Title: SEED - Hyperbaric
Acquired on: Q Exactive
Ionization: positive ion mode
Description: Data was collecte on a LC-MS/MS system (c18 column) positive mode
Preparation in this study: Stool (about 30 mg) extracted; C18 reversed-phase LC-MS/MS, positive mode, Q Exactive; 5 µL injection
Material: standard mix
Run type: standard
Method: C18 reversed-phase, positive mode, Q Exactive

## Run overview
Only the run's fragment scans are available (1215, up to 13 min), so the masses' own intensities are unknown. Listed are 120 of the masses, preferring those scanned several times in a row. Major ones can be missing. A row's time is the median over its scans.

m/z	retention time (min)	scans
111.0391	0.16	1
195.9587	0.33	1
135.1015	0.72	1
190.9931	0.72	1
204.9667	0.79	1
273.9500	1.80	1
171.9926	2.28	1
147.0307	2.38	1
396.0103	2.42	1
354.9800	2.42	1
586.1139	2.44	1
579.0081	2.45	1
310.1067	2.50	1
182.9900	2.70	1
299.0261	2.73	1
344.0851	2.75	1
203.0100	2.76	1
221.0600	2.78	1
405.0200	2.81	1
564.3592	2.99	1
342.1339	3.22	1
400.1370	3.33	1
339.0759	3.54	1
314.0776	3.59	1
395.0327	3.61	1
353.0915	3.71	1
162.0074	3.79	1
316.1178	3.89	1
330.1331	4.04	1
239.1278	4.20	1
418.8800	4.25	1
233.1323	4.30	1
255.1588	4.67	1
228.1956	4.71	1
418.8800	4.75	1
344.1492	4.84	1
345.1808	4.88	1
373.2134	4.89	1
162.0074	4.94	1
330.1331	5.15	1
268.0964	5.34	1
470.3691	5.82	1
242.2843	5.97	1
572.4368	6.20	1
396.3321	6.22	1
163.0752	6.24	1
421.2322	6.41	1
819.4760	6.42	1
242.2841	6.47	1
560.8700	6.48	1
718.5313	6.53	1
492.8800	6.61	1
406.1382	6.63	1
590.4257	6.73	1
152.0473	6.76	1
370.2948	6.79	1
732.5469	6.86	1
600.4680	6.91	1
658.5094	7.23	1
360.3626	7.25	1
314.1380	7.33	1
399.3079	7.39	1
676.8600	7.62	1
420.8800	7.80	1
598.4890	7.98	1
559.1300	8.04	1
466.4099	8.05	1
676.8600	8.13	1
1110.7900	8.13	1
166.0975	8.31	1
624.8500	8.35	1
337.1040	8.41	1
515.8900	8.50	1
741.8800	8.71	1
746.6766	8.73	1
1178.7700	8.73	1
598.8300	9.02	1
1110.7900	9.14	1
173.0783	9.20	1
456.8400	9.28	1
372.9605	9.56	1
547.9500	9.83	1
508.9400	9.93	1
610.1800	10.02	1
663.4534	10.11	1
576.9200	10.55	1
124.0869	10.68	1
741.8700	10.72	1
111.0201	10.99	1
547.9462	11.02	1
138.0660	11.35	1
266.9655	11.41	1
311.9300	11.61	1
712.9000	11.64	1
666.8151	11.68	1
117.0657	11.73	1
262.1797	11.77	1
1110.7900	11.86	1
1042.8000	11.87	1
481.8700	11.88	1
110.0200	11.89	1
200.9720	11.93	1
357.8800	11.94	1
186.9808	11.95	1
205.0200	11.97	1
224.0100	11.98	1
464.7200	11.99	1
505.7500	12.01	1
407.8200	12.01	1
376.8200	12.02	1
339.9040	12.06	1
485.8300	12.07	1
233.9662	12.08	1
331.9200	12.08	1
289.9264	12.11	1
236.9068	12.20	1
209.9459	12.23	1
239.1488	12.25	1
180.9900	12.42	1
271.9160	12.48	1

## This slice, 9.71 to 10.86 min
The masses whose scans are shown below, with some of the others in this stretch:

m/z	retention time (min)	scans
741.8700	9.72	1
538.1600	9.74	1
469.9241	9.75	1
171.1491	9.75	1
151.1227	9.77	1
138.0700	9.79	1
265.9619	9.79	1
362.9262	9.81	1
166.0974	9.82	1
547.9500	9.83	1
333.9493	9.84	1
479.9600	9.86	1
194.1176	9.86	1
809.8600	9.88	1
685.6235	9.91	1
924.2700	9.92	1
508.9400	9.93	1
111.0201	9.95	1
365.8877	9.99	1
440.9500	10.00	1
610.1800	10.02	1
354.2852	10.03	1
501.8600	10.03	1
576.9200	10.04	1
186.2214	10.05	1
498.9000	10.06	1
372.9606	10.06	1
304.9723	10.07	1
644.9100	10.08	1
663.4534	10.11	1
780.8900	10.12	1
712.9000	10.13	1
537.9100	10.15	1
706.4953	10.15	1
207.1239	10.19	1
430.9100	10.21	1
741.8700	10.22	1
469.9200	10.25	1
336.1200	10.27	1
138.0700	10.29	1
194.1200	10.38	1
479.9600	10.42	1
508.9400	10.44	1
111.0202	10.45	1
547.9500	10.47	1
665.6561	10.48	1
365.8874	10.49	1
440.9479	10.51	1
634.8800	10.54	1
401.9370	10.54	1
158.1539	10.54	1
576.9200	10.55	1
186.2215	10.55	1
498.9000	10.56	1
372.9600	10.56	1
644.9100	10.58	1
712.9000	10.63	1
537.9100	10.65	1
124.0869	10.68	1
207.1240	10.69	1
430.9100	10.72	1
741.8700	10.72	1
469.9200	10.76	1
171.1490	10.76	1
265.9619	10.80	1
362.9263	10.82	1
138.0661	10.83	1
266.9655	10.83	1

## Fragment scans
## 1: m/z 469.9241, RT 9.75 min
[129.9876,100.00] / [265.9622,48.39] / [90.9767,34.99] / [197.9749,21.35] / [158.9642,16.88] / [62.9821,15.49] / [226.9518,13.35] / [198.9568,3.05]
Reads as inorganic or metal-containing ion. (p = 0.80)

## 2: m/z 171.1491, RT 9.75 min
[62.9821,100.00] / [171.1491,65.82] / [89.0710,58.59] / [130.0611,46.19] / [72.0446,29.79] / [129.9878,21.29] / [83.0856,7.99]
Fragment formulas: 89.0710 C3H9N2O+, 83.0856 C6H11+, 72.0446 C3H6NO+. C9H19N2O+; most likely C9H18N2O as [M+H]+. No structure assigned. Much of the strong signal is not assigned to this ion.

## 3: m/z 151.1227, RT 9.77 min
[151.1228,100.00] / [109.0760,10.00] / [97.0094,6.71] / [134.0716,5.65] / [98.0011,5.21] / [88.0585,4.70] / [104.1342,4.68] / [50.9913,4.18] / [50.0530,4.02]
C9H15N2+; most likely C9H14N2 as [M+H]+. No structure assigned.

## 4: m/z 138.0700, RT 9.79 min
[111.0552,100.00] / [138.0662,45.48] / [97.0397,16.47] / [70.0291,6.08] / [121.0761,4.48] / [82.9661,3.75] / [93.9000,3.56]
Unknown.

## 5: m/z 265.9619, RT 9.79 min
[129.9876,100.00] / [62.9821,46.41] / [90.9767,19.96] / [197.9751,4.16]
Reads as inorganic or metal-containing ion. (p = 0.80)

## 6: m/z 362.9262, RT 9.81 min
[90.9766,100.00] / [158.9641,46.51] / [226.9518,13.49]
Reads as salt cluster ion. (p = 0.94)

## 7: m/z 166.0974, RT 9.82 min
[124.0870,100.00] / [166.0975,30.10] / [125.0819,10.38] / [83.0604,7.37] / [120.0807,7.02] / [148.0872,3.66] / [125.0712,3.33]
C8H12N3O+; most likely C8H11N3O as [M+H]+. No structure assigned. (p = 0.88).
Possible structures for C8H11N3O [M+H]+ (probability):
- N-(2,5-dimethylpyrimidin-4-yl)acetamide, CC(=O)Nc1nc(C)ncc1C (in silico), p=9%
- CC(=O)Nc1cnc(C)nc1C (in silico), p=4%
- CC(=O)Nc1nc(C)cnc1C (in silico), p=4%
- something else, p=83%

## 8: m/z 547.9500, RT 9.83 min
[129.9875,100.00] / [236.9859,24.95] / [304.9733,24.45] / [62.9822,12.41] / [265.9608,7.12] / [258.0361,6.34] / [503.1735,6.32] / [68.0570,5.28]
Reads as inorganic or metal-containing ion. (p = 0.80)

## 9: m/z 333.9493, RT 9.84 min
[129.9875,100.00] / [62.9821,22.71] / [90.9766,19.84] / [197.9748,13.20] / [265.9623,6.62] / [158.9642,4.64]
Reads as inorganic or metal-containing ion. (p = 0.80)

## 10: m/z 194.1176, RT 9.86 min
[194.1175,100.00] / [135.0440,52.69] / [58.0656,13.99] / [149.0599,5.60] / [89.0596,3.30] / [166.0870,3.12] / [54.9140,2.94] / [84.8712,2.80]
Ion formula C11H16NO2+; adduct and structure open. (p = 0.99).
Possible structures (probability):
- (3-carboxyphenyl)methyl-trimethylazanium, C[N+](C)(C)Cc1cccc(C(=O)O)c1 as [M]+, p=22%
- (4-carboxyphenyl)methyl-trimethylazanium, C[N+](C)(C)Cc1ccc(C(=O)O)cc1 as [M]+, p=17%
- 1,3-Benzodioxolylbutanamine, CCC(N)Cc1ccc2c(c1)OCO2 as [M+H]+, p=11%
- C[N+](C)(C)CC(=O)c1ccc(O)cc1 as [M]+ (in silico), p=3%
- something else, p=47%

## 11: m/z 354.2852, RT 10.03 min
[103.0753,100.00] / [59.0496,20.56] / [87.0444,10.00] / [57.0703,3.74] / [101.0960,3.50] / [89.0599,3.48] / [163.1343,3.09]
C17H40NO6+; most likely C17H36O6 as [M+NH4]+. No structure assigned. (p = 0.95). Likely class: Organooxygen compounds.
Possible structures for C17H36O6 [M+NH4]+ (probability):
- CCCCOCCOCCOCOCCOCCOCCCC, p=25%
- something else, p=75%

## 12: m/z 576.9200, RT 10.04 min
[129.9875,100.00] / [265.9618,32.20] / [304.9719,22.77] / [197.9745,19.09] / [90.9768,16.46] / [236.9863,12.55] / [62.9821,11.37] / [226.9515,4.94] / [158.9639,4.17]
Reads as inorganic or metal-containing ion. (p = 0.80)

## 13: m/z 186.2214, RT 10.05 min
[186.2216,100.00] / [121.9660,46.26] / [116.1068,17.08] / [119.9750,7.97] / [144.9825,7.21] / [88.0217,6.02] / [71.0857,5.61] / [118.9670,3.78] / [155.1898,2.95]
Ion formula probably C12H28N+. This scan alone may not settle the call.

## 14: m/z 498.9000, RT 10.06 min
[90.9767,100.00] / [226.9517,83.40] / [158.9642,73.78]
Reads as salt cluster ion. (p = 0.96)

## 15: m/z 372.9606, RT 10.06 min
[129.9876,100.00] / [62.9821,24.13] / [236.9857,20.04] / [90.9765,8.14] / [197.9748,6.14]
Reads as inorganic or metal-containing ion. (p = 0.80)

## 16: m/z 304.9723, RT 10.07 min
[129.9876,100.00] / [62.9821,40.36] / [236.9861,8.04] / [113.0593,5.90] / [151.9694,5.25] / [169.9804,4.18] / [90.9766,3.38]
Reads as inorganic or metal-containing ion. (p = 0.80)

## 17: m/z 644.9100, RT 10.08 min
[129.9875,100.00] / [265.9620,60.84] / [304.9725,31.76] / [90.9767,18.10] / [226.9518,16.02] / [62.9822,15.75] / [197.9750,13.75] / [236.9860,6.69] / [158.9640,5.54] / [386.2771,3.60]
Reads as inorganic or metal-containing ion. (p = 0.80)

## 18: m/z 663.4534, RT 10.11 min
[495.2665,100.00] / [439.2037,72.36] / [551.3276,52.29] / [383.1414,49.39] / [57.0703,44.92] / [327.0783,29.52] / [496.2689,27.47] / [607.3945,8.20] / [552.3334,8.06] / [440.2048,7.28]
Ion formula C42H64O4P+; adduct and structure open. (p = 0.95) Likely class: Organic phosphoric acids and derivatives.

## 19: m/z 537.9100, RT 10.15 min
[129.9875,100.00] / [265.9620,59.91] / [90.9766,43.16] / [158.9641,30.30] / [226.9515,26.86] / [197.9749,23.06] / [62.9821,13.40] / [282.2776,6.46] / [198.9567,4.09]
Reads as inorganic or metal-containing ion. (p = 0.80)

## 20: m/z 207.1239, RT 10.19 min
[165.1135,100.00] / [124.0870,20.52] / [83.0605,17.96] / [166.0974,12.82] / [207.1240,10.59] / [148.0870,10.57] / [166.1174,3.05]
Assigned product ions: 165.1135 C8H13N4+, 124.0870 C6H10N3+, 83.0605 C4H7N2+. C10H15N4O+; most likely C10H14N4O as [M+H]+. No structure assigned. (p = 0.81)

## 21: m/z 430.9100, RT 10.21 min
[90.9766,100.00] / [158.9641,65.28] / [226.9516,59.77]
Reads as salt cluster ion. (p = 0.80)

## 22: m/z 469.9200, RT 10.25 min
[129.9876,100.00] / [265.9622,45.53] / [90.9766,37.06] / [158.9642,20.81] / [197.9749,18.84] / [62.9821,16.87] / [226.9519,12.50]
Reads as inorganic or metal-containing ion. (p = 0.80)

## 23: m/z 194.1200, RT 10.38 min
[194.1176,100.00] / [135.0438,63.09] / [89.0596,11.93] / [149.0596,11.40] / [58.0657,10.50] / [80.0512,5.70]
Unknown.

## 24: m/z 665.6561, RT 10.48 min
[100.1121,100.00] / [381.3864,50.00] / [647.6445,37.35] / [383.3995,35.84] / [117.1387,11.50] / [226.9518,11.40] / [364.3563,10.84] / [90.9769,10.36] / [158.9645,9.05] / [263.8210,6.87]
Mass differences fit H2O to 647.6445.

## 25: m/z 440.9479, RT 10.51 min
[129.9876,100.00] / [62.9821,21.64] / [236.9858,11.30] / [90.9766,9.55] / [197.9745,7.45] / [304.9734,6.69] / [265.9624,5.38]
Reads as inorganic or metal-containing ion. (p = 0.80)

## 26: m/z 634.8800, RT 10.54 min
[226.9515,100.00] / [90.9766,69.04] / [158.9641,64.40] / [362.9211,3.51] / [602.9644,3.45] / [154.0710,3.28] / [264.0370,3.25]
Reads as salt cluster ion. (p = 0.80)

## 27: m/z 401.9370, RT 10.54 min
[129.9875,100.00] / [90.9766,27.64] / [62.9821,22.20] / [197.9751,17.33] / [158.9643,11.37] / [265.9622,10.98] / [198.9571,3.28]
Reads as inorganic or metal-containing ion. (p = 0.80)

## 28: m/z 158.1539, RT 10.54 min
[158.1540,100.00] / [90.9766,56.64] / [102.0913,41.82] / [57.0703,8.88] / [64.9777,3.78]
Fragment formulas: 102.0913 C5H12NO+, 57.0703 C4H9+. C9H20NO+; most likely C9H19NO as [M+H]+. No structure assigned.

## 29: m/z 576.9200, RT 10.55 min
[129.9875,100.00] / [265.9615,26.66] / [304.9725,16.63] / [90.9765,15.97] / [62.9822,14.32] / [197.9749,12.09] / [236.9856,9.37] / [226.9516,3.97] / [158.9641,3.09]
Reads as inorganic or metal-containing ion. (p = 0.80)

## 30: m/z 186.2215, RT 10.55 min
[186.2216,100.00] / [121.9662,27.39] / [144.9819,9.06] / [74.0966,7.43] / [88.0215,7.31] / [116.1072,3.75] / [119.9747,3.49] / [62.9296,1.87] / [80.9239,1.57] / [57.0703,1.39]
Ion formula probably C12H28N+. This scan alone may not settle the call.

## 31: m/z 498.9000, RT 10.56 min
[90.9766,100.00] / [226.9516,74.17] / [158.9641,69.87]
Reads as salt cluster ion. (p = 0.96)

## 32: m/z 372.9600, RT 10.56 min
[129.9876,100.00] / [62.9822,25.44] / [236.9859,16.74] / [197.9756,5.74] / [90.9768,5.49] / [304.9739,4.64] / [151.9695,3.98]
Reads as inorganic or metal-containing ion. (p = 0.80)

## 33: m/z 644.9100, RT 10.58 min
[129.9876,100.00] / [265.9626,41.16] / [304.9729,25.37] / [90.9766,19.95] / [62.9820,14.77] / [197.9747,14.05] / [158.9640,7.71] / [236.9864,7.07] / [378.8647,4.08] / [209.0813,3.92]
Reads as inorganic or metal-containing ion. (p = 0.80)

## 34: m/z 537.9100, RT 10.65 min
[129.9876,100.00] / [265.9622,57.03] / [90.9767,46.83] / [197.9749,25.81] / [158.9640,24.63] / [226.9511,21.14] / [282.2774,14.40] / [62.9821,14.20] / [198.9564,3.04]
Reads as inorganic or metal-containing ion. (p = 0.80)

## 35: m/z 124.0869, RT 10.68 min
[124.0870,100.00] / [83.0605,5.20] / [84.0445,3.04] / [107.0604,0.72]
Ion formula C6H10N3+; adduct and structure open. (p = 1.00) Likely class: Diazines.

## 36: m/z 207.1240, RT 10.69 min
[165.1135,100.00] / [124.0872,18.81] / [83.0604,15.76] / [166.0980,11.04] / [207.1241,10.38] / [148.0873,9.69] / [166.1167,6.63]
C10H15N4O+; most likely C10H14N4O as [M+H]+. No structure assigned. (p = 0.81)

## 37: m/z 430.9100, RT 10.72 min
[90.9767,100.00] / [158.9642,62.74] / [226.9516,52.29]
Reads as salt cluster ion. (p = 0.80)

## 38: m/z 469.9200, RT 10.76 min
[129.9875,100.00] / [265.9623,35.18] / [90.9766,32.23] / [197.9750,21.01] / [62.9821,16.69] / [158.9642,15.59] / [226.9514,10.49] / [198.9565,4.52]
Reads as inorganic or metal-containing ion. (p = 0.80)

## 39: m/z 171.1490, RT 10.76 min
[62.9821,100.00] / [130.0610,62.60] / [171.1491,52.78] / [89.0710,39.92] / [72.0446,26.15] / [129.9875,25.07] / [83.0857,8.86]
C9H19N2O+; most likely C9H18N2O as [M+H]+. No structure assigned. Much of the strong signal is not assigned to this ion.

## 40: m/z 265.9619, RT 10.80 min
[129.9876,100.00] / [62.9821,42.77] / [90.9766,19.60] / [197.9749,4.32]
Reads as inorganic or metal-containing ion. (p = 0.80)

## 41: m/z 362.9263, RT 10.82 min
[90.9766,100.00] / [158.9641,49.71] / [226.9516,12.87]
Reads as salt cluster ion. (p = 0.94)

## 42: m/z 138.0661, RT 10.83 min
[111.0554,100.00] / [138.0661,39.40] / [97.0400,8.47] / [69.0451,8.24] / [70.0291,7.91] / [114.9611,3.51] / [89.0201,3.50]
Fragments: 111.0554 C5H7N2O+, 97.0400 C4H5N2O+. Ion formula C6H8N3O+; adduct and structure open. (p = 1.00)

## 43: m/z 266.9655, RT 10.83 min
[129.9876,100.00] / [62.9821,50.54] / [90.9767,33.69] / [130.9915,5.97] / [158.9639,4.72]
Reads as inorganic or metal-containing ion. (p = 0.80)

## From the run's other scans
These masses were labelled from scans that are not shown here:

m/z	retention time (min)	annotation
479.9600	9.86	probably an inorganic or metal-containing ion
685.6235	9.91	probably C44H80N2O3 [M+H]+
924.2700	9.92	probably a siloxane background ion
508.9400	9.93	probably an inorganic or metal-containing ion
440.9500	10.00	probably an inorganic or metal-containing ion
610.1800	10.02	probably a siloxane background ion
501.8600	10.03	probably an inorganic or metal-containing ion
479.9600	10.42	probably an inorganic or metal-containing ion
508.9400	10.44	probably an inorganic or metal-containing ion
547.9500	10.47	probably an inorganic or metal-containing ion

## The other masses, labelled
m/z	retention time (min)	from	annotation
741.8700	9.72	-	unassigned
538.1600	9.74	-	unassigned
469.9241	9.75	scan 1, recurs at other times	probably an inorganic or metal-containing ion (perhaps background, or a peak's tail)
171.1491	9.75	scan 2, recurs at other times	probably C9H18N2O [M+H]+ (the spectrum may be mixed) (perhaps background, or a peak's tail)
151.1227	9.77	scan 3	probably C9H14N2 [M+H]+
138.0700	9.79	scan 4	unassigned
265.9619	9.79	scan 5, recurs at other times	probably an inorganic or metal-containing ion (perhaps background, or a peak's tail)
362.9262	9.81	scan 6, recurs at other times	probably a salt cluster ion (perhaps background, or a peak's tail)
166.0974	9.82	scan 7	probably C8H11N3O [M+H]+
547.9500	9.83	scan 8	probably an inorganic or metal-containing ion
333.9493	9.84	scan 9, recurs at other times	probably an inorganic or metal-containing ion (perhaps background, or a peak's tail)
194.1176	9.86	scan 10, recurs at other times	C11H16NO2+ (perhaps background, or a peak's tail)
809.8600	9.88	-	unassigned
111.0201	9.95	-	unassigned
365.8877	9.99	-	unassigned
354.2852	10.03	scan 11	probably C17H36O6 [M+NH4]+
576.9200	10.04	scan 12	probably an inorganic or metal-containing ion
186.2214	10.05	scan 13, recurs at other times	tentatively C12H28N+ (perhaps background, or a peak's tail)
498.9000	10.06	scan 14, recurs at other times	probably a salt cluster ion (perhaps background, or a peak's tail)
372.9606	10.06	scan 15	probably an inorganic or metal-containing ion
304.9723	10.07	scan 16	probably an inorganic or metal-containing ion
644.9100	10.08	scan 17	probably an inorganic or metal-containing ion
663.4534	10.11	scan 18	C42H64O4P+
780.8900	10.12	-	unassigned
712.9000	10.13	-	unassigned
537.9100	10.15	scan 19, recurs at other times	probably an inorganic or metal-containing ion (perhaps background, or a peak's tail)
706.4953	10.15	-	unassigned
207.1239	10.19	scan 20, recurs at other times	probably C10H14N4O [M+H]+ (perhaps background, or a peak's tail)
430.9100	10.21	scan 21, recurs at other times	probably a salt cluster ion (perhaps background, or a peak's tail)
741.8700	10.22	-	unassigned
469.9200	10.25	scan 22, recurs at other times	probably an inorganic or metal-containing ion (perhaps background, or a peak's tail)
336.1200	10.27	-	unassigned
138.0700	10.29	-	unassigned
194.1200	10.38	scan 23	unassigned
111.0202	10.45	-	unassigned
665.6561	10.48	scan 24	unassigned
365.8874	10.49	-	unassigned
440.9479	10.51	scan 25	probably an inorganic or metal-containing ion
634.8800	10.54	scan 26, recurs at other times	probably a salt cluster ion (perhaps background, or a peak's tail)
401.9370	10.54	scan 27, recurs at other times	probably an inorganic or metal-containing ion (perhaps background, or a peak's tail)
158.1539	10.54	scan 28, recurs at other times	probably C9H19NO [M+H]+ (perhaps background, or a peak's tail)
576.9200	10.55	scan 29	probably an inorganic or metal-containing ion
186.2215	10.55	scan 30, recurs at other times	tentatively C12H28N+ (perhaps background, or a peak's tail)
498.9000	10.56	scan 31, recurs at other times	probably a salt cluster ion (perhaps background, or a peak's tail)
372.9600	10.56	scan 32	probably an inorganic or metal-containing ion
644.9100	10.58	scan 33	probably an inorganic or metal-containing ion
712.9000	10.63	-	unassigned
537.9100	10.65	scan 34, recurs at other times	probably an inorganic or metal-containing ion (perhaps background, or a peak's tail)
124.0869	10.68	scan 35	C6H10N3+
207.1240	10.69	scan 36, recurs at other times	probably C10H14N4O [M+H]+ (perhaps background, or a peak's tail)
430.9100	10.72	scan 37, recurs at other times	probably a salt cluster ion (perhaps background, or a peak's tail)
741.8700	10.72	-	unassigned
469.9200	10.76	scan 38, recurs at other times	probably an inorganic or metal-containing ion (perhaps background, or a peak's tail)
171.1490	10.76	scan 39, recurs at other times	probably C9H18N2O [M+H]+ (the spectrum may be mixed) (perhaps background, or a peak's tail)
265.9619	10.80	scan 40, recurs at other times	probably an inorganic or metal-containing ion (perhaps background, or a peak's tail)
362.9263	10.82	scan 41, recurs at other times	probably a salt cluster ion (perhaps background, or a peak's tail)
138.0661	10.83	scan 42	C6H8N3O+
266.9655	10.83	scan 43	probably an inorganic or metal-containing ion